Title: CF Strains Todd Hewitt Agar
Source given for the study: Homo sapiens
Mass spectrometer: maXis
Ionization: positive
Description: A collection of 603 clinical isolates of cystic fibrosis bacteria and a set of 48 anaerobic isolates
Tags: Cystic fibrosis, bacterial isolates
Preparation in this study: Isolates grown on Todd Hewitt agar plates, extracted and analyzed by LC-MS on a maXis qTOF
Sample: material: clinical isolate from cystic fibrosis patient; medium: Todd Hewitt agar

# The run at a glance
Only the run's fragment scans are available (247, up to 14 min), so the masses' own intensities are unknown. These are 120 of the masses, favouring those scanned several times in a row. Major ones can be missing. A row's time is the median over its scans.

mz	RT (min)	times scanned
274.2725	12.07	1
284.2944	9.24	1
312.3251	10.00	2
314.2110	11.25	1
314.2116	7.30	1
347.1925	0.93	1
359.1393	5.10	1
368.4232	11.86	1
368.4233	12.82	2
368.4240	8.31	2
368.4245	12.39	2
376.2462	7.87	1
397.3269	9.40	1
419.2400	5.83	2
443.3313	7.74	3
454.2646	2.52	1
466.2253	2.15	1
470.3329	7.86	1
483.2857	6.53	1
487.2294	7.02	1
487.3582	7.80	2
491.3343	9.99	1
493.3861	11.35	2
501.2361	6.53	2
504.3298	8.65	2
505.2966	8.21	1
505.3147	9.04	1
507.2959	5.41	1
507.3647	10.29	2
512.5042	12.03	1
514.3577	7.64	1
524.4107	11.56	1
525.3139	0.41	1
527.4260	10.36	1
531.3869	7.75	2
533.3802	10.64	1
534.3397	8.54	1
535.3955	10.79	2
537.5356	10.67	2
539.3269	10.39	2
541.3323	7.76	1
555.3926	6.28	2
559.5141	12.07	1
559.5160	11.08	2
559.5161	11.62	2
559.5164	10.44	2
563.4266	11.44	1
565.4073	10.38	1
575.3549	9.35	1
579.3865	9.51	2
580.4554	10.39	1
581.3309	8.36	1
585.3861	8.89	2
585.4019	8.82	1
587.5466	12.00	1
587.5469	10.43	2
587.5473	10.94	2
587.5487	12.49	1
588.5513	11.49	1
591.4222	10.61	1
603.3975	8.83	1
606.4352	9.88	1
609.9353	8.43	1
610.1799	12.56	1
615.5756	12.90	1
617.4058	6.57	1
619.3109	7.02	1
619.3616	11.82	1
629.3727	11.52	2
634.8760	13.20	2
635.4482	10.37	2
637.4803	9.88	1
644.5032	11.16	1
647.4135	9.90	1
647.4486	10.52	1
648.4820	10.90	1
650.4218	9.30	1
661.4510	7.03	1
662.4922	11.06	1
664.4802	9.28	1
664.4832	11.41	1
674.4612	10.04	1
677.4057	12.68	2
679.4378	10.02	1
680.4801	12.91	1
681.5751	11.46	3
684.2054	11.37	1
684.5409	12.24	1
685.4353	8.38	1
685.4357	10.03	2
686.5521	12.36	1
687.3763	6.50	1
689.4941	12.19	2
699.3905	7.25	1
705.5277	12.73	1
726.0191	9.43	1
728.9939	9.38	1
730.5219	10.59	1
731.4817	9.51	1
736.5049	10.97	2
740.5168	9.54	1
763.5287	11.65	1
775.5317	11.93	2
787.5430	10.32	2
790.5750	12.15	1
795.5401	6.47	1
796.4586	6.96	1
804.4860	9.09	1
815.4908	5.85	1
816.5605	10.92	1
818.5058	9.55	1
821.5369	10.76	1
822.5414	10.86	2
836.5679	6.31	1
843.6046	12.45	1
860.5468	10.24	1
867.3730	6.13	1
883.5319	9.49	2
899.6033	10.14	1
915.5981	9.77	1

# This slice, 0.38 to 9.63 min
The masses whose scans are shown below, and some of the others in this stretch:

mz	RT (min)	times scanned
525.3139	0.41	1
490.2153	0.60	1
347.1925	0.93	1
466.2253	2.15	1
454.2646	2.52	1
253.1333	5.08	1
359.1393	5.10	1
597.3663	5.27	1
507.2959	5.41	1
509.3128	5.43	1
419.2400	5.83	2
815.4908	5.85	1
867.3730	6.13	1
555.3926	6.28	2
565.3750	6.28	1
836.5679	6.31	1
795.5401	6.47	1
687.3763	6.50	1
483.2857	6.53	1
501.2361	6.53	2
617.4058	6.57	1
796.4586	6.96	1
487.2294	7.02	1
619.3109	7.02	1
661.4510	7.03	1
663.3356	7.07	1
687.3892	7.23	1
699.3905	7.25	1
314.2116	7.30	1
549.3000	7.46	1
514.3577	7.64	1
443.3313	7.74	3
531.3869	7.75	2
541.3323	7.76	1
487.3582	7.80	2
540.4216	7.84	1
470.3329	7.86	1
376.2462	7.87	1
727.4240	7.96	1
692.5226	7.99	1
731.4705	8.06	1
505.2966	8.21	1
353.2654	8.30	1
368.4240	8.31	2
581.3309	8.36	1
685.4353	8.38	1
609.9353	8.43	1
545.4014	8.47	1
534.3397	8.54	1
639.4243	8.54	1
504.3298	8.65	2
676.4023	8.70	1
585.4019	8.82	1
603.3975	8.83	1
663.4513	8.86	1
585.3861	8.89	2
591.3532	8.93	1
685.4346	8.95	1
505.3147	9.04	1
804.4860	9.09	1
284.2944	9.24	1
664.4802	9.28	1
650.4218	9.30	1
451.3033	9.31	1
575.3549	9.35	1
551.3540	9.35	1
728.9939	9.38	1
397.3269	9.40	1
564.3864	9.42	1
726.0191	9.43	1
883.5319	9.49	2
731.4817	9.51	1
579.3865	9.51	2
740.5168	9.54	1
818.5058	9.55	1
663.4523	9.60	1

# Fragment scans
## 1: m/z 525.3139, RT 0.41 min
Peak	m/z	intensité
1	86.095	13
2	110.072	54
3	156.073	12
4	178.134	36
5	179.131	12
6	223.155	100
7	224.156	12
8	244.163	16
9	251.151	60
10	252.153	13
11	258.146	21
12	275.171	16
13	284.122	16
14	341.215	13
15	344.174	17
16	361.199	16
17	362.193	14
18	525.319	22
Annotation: C23H41N8O6+; most likely C23H40N8O6 as [M+H]+. No structure assigned. A better scan would help confirm this. Estimated probability 0.84.
Peak assignments:
  86.095 C5H12N+
  110.072 C5H8N3+
  178.134 C10H16N3+
  525.319 C23H41N8O6+ precursor

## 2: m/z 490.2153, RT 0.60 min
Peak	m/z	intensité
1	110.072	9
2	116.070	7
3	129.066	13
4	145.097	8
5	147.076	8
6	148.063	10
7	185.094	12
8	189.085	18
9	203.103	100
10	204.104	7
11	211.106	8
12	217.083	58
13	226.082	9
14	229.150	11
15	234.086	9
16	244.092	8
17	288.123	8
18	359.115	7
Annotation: By mass alone: 116.070 C5H10NO2+. Formula: undetermined. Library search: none.

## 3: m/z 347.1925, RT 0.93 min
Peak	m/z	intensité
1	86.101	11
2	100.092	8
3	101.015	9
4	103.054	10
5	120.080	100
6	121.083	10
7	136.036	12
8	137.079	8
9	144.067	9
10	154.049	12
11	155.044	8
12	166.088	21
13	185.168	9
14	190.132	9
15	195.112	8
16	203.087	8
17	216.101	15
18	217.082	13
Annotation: Tentative composition C14H27N4O6+. The call may need more than this one scan. Estimated probability 0.61.
Peak assignments:
  103.054 C8H7+
  120.080 C8H10N+
  154.049 C7H8NO3+
  155.044 C6H7N2O3+
  190.132 C11H16N3+
  195.112 C10H15N2O2+
  216.101 C13H14NO2+
  217.082 C8H13N2O5+

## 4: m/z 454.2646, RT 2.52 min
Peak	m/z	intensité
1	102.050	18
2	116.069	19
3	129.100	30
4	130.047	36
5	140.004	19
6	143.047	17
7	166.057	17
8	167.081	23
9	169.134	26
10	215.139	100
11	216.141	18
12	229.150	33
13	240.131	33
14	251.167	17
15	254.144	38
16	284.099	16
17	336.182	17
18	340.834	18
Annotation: By mass alone: 169.134 C9H17N2O+, 116.069 C5H10NO2+. Formula: undetermined. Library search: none.

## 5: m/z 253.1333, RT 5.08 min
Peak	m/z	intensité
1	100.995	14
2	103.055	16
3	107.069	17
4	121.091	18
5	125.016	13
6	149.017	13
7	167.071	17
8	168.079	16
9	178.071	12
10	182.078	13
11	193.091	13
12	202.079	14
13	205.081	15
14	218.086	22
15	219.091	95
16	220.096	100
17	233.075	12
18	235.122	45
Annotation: C16H17N2O+; most likely C16H16N2O as [M+H]+. No structure assigned. Some main peaks are unassigned, so the spectrum may be mixed.

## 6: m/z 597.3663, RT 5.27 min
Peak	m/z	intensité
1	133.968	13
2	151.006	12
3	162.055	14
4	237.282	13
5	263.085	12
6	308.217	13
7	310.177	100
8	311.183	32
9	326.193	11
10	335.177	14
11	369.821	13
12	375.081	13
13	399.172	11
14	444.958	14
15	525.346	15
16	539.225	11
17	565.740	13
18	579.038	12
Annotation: Tentative composition C36H50N2NaO4+. Another ion of the same compound would help confirm this.

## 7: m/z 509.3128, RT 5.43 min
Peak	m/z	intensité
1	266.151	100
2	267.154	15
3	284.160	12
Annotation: Tentative composition C32H42N2NaO2+. A better scan would help confirm this. Estimated probability 0.89.
Peak assignments:
  284.160 C16H23NNaO2+

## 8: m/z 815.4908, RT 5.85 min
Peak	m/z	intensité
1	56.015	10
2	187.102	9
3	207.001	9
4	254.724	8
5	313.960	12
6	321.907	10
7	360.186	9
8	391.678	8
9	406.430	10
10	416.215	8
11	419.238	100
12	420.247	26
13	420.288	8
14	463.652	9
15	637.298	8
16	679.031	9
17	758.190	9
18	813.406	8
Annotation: Tentative composition C44H72NaO12+. Estimated probability 0.60.

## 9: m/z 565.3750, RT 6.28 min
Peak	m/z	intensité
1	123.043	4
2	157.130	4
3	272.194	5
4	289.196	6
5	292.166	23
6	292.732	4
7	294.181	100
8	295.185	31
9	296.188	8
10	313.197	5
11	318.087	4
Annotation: Tentative composition C36H50N2NaO2+. Another ion of the same compound would help confirm this. Estimated probability 0.80.
Peak assignments:
  123.043 C7H7O2+
  289.196 C22H25+
  292.166 C18H23NNaO+
  294.181 C18H25NNaO+
  313.197 C24H25+

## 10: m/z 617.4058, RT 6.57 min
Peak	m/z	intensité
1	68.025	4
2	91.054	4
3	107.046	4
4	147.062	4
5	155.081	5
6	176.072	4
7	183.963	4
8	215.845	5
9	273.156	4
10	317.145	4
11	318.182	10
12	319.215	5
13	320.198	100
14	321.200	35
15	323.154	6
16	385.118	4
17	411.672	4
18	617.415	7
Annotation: Tentative composition C40H54N2NaO2+. Another ion of the same compound would help confirm this. Estimated probability 0.68.
Peak assignments:
  91.054 C7H7+
  107.046 C5H8NaO+
  155.081 C7H11N2O2+
  273.156 C14H22N2NaO2+
  323.154 C23H19N2+

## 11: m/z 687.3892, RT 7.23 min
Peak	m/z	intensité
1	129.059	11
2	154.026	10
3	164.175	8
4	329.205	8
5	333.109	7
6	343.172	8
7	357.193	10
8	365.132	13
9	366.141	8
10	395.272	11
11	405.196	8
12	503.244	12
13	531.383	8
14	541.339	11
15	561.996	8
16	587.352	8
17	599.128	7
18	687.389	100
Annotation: Tentative composition C33H60NaO13+. A better scan would help confirm this. Estimated probability 0.69.
Peak assignments:
  329.205 C19H30NaO3+
  395.272 C21H40NaO5+
  405.196 C15H33O12+
  531.383 C27H56NaO8+
  541.339 C29H49O9+
  687.389 C33H60NaO13+ precursor

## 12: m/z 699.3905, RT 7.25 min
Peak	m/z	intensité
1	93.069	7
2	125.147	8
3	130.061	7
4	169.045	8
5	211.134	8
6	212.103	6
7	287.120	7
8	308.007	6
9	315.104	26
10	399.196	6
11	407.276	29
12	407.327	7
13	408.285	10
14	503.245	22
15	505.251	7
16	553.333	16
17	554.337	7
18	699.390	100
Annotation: C34H60NaO13+; most likely C34H60O13 as [M+Na]+. No structure assigned. A better scan would help confirm this. Estimated probability 0.91.
Ranked candidates for C34H60O13 [M+Na]+:
  11% CCCCCCCC=CC(CC(=O)O)OC(=O)CC(CCCCCCC)OC1OC(C)C(O)C(O)C1OC1OC(C)C(O)C(O)C1O (in silico)
  89% other
Peak assignments:
  93.069 C7H9+
  399.196 C18H32NaO8+
  407.327 C27H44NaO+
  553.333 C28H50NaO9+
  699.390 C34H60NaO13+ precursor

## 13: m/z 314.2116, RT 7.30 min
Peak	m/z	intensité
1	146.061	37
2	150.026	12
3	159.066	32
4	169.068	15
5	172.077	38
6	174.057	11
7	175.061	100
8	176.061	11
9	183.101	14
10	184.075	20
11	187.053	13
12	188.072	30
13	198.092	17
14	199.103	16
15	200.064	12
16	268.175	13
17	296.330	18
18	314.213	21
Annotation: The ion is C20H28NO2+. Estimated probability 0.96.
Ranked candidates for C20H27NO2 [M+H]+:
  14% 1-hydroxy-2-[(Z)-undec-4-enyl]quinolin-4-one, CCCCCCC=CCCCc1cc(=O)c2ccccc2n1O
  7% 2-((Z)-undec-4'-enyl)-4-hydroxyquinoline N-oxide, CCCCCCC=CCCCc1cc(O)c2ccccc2[n+]1[O-]
  5% 1-methoxy-3-methyl-2-[(E)-non-2-enyl]quinolin-4-one, CCCCCCC=CCc1c(C)c(=O)c2ccccc2n1OC
  74% other
Peak assignments:
  146.061 C9H8NO+
  184.075 C12H10NO+
  188.072 C11H10NO2+
  198.092 C13H12NO+
  314.213 C20H28NO2+ precursor

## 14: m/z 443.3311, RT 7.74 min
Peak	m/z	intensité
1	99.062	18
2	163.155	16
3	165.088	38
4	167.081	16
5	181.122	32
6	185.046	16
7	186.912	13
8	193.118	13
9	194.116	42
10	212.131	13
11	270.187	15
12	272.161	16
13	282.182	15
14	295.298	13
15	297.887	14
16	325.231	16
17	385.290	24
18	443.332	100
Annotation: By mass alone: 163.155 C6H19N4O+. Formula: undetermined. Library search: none.

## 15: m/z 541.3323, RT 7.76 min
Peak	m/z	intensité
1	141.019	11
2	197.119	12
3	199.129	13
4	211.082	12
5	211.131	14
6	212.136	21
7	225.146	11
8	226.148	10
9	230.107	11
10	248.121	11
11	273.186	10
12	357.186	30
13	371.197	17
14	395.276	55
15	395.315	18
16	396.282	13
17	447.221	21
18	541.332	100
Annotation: Tentative composition C27H50NaO9+. A better scan would help confirm this. Estimated probability 0.77.
Ranked candidates for C27H50O9 [M+Na]+:
  6% CCCCCCCC(COC1OC(C)C(O)C(O)C1O)CC(=O)OC(CCCCCCC)CC(=O)O
  4% CCCCCCCCC(CC(=O)OC(CCCCCCC)CC(=O)O)OC1OC(C)C(O)C(O)C1O
  3% CCCCCCCC(CC(=O)OC(CCCCCCC)CC(=O)O)OCC1OC(C)C(O)C(O)C1O
  87% other
Peak assignments:
  199.129 C9H20NaO3+
  211.082 C7H15O7+
  273.186 C18H25O2+
  357.186 C16H30NaO7+
  395.276 C21H40NaO5+
  541.332 C27H50NaO9+ precursor

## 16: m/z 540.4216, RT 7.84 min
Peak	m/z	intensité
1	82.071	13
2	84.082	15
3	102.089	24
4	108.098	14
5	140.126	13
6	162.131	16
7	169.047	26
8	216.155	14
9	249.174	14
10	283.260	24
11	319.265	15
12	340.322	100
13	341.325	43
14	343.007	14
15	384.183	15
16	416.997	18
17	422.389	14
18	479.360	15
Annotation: Tentative composition C31H58NO6+. A better scan would help confirm this. Some main peaks are unassigned, so the spectrum may be mixed.

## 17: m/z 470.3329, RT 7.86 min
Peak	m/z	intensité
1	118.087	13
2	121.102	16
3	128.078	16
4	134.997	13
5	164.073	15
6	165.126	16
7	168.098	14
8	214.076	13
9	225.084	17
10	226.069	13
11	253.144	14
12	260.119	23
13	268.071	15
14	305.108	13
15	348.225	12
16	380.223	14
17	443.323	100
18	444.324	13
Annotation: Losses from the precursor: HCN to 443.323. By mass alone: 121.102 C9H13+, 118.087 C5H12NO2+. Formula: undetermined. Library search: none.

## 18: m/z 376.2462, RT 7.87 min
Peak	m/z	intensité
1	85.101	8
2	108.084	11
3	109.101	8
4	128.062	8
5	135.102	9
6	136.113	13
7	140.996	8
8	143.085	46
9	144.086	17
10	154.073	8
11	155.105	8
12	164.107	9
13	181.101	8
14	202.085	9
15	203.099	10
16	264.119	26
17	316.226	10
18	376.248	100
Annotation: Losses from the precursor: C2H4O2 to 316.226. By mass alone: 164.107 C10H14NO+, 143.085 C11H11+, 136.113 C9H14N+, 109.101 C8H13+, 85.101 C6H13+. Formula: undetermined. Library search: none.

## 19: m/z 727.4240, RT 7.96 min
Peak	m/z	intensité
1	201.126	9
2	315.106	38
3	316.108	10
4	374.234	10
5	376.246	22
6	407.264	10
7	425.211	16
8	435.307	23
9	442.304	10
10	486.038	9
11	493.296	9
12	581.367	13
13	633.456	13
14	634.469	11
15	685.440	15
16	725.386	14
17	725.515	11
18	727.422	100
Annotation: C36H64NaO13+; most likely C36H64O13 as [M+Na]+. No structure assigned. A better scan would help confirm this. Estimated probability 0.82.
Peak assignments:
  407.264 C20H39O8+
  425.211 C20H34NaO8+
  727.422 C36H64NaO13+ precursor

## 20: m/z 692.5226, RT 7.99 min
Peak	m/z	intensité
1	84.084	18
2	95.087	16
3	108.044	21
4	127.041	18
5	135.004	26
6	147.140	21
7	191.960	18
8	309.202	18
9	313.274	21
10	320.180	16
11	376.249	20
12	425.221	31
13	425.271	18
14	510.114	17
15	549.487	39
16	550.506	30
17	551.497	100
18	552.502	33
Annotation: Fragments are those of a phosphatidylethanolamine. Mass fits PE 32:0, C37H74NO8P, as [M+H]+.
Peak assignments:
  95.087 C7H11+
  108.044 C6H6NO+
  313.274 C19H37O3+
  376.249 C22H34NO4+
  549.487 C35H65O4+

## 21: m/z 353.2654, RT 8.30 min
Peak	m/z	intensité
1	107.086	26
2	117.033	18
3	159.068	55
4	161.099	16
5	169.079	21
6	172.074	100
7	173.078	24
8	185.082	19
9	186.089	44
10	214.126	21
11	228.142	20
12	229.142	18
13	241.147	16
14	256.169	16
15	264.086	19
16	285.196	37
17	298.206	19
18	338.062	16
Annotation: By mass alone: 107.086 C8H11+. Formula: undetermined. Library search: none.

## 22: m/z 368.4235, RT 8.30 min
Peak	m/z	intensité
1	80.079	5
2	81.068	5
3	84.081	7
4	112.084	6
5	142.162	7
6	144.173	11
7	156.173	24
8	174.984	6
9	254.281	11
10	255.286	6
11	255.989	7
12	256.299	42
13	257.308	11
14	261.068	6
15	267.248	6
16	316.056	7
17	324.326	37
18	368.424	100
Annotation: C25H54N+; most likely C25H54N as [M]+. No structure assigned.

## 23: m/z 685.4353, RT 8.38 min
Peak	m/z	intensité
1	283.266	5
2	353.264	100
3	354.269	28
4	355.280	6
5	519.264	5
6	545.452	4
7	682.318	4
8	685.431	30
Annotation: Tentative composition C42H63NaO4P+. Another ion of the same compound would help confirm this.

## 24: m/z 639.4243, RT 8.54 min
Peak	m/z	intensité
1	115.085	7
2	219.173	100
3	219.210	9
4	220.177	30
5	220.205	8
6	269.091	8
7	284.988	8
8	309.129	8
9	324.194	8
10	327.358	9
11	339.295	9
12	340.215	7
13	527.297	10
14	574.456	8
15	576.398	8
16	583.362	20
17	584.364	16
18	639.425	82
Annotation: Tentative composition C39H59O7+. Another ion of the same compound would help confirm this. Estimated probability 0.69.
Peak assignments:
  219.173 C15H23O+
  219.210 C16H27+
  309.129 C23H17O+
  327.358 C22H47O+
  527.297 C31H43O7+
  583.362 C35H51O7+ (loss of C4H8)
  639.425 C39H59O7+ precursor

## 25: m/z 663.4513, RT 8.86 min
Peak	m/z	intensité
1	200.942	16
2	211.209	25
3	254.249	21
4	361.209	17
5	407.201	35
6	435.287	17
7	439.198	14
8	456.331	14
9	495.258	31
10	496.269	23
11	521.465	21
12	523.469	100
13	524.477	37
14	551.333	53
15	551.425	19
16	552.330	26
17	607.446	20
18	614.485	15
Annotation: The ion is C42H64O4P+. A better scan would help confirm this. Some main peaks are unassigned, so the spectrum may be mixed.

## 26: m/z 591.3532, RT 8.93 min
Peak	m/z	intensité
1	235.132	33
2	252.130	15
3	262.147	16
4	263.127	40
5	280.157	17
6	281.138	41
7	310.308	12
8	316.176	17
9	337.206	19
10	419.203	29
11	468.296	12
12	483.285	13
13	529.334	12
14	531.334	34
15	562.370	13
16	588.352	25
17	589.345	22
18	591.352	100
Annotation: Losses from the precursor: C2H4O2 to 531.334. Formula: undetermined. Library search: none.

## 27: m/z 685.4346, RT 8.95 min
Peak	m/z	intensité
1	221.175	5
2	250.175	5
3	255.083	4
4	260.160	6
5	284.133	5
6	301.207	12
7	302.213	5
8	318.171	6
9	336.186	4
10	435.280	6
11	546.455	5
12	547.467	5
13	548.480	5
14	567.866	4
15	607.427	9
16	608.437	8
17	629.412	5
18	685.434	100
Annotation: Tentative composition C42H63NaO4P+. Another ion of the same compound would help confirm this.

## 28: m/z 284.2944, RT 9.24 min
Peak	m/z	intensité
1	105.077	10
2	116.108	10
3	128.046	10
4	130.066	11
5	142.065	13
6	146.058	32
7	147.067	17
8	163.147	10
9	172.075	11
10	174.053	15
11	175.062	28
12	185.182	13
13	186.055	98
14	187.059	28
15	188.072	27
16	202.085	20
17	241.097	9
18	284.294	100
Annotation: Tentative composition C18H38NO+. Some main peaks are unassigned, so the spectrum may be mixed.

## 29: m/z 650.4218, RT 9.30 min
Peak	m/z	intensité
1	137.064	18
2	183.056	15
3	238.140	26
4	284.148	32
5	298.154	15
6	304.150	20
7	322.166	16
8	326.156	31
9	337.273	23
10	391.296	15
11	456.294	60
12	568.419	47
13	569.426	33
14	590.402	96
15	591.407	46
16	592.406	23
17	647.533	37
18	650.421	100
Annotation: Losses from the precursor: C2H4O2 to 590.402. Formula: undetermined. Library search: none.

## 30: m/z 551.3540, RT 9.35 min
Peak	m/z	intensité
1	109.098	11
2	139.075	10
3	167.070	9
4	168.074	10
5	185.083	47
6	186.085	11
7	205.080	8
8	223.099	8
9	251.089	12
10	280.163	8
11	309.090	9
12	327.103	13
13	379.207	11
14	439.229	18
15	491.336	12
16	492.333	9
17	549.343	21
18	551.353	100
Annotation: Tentative composition C29H52NaO8+. A better scan would help confirm this. Estimated probability 0.71.
Peak assignments:
  139.075 C8H11O2+
  167.070 C9H11O3+
  327.103 C13H20NaO8+
  379.207 C19H32NaO6+
  439.229 C21H36NaO8+
  551.353 C29H52NaO8+ precursor

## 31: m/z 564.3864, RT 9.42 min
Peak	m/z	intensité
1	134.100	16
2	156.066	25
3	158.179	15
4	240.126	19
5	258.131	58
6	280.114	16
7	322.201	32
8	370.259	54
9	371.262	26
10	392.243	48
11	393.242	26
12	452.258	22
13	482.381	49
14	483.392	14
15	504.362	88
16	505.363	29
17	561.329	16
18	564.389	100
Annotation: Losses from the precursor: C2H4O2 to 504.362. Formula: undetermined. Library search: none.

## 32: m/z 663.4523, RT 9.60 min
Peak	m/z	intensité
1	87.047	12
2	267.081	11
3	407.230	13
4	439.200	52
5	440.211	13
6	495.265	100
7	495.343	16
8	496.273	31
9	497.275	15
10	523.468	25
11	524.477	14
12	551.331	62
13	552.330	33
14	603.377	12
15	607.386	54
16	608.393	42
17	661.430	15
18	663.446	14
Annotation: Level 3: C42H63O4P | [M+H]+ | Tris(2,4-di-tert-butylphenyl)phosphate or isomer | CC(C)(C)c1ccc(OP(=O)(Oc2ccc(C(C)(C)C)cc2C(C)(C)C)Oc2ccc(C(C)(C)C)cc2C(C)(C)C)c(C(C)(C)C)c1.
Peak assignments:
  439.200 C26H32O4P+
  495.265 C30H40O4P+
  551.331 C34H48O4P+
  663.446 C42H64O4P+ precursor

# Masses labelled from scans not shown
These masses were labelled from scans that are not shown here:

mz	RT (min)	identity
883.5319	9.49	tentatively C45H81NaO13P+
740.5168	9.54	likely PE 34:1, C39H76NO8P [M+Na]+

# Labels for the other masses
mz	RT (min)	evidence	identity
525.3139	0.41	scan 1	probably C23H40N8O6 [M+H]+
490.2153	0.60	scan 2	no label
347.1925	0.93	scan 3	tentatively C14H27N4O6+
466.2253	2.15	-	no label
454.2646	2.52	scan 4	no label
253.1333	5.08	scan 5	probably C16H16N2O [M+H]+ (the spectrum may be mixed)
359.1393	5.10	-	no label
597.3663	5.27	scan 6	tentatively C36H50N2NaO4+
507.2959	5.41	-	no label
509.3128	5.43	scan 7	tentatively C32H42N2NaO2+
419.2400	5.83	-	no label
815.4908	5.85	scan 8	tentatively C44H72NaO12+
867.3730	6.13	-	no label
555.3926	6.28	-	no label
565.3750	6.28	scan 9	tentatively C36H50N2NaO2+
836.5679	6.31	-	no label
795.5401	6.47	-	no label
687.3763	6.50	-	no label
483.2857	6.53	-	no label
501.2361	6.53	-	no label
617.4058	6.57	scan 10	tentatively C40H54N2NaO2+
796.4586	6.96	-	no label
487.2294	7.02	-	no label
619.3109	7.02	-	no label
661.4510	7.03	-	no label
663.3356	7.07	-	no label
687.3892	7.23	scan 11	tentatively C33H60NaO13+
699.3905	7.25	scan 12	probably C34H60O13 [M+Na]+
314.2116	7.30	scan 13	C20H28NO2+
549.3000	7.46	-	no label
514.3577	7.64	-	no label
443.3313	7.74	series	probably an ethoxylated polymer, in a series with steps of C2H4O
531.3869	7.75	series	probably an ethoxylated polymer, in a series with steps of C2H4O
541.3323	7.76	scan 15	tentatively C27H50NaO9+
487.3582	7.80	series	probably an ethoxylated polymer, in a series with steps of C2H4O
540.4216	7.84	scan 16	tentatively C31H58NO6+ (the spectrum may be mixed)
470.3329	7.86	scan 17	no label
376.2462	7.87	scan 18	no label
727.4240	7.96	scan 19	probably C36H64O13 [M+Na]+
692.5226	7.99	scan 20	PE 32:0, C37H74NO8P [M+H]+
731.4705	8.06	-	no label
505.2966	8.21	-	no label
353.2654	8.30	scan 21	no label
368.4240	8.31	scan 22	probably C25H54N [M]+
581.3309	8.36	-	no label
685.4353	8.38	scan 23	tentatively C42H63NaO4P+
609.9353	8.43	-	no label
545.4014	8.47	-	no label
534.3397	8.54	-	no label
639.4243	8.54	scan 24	tentatively C39H59O7+
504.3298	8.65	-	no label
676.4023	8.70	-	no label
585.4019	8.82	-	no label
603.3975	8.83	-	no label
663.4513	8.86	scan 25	probably C42H64O4P+ (the spectrum may be mixed)
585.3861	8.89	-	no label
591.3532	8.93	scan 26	no label
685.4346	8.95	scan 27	tentatively C42H63NaO4P+
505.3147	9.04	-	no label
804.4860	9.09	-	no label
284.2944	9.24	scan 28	tentatively C18H38NO+ (the spectrum may be mixed)
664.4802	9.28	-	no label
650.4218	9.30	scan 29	no label
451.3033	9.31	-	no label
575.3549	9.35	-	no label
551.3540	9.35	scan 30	tentatively C29H52NaO8+
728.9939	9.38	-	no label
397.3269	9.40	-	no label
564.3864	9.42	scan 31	no label
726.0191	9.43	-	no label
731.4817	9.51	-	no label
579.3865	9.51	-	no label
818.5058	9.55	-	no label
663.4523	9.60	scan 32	tentatively Tris(2,4-di-tert-butylphenyl)phosphate or an isomer, C42H63O4P [M+H]+, usually a lab contaminant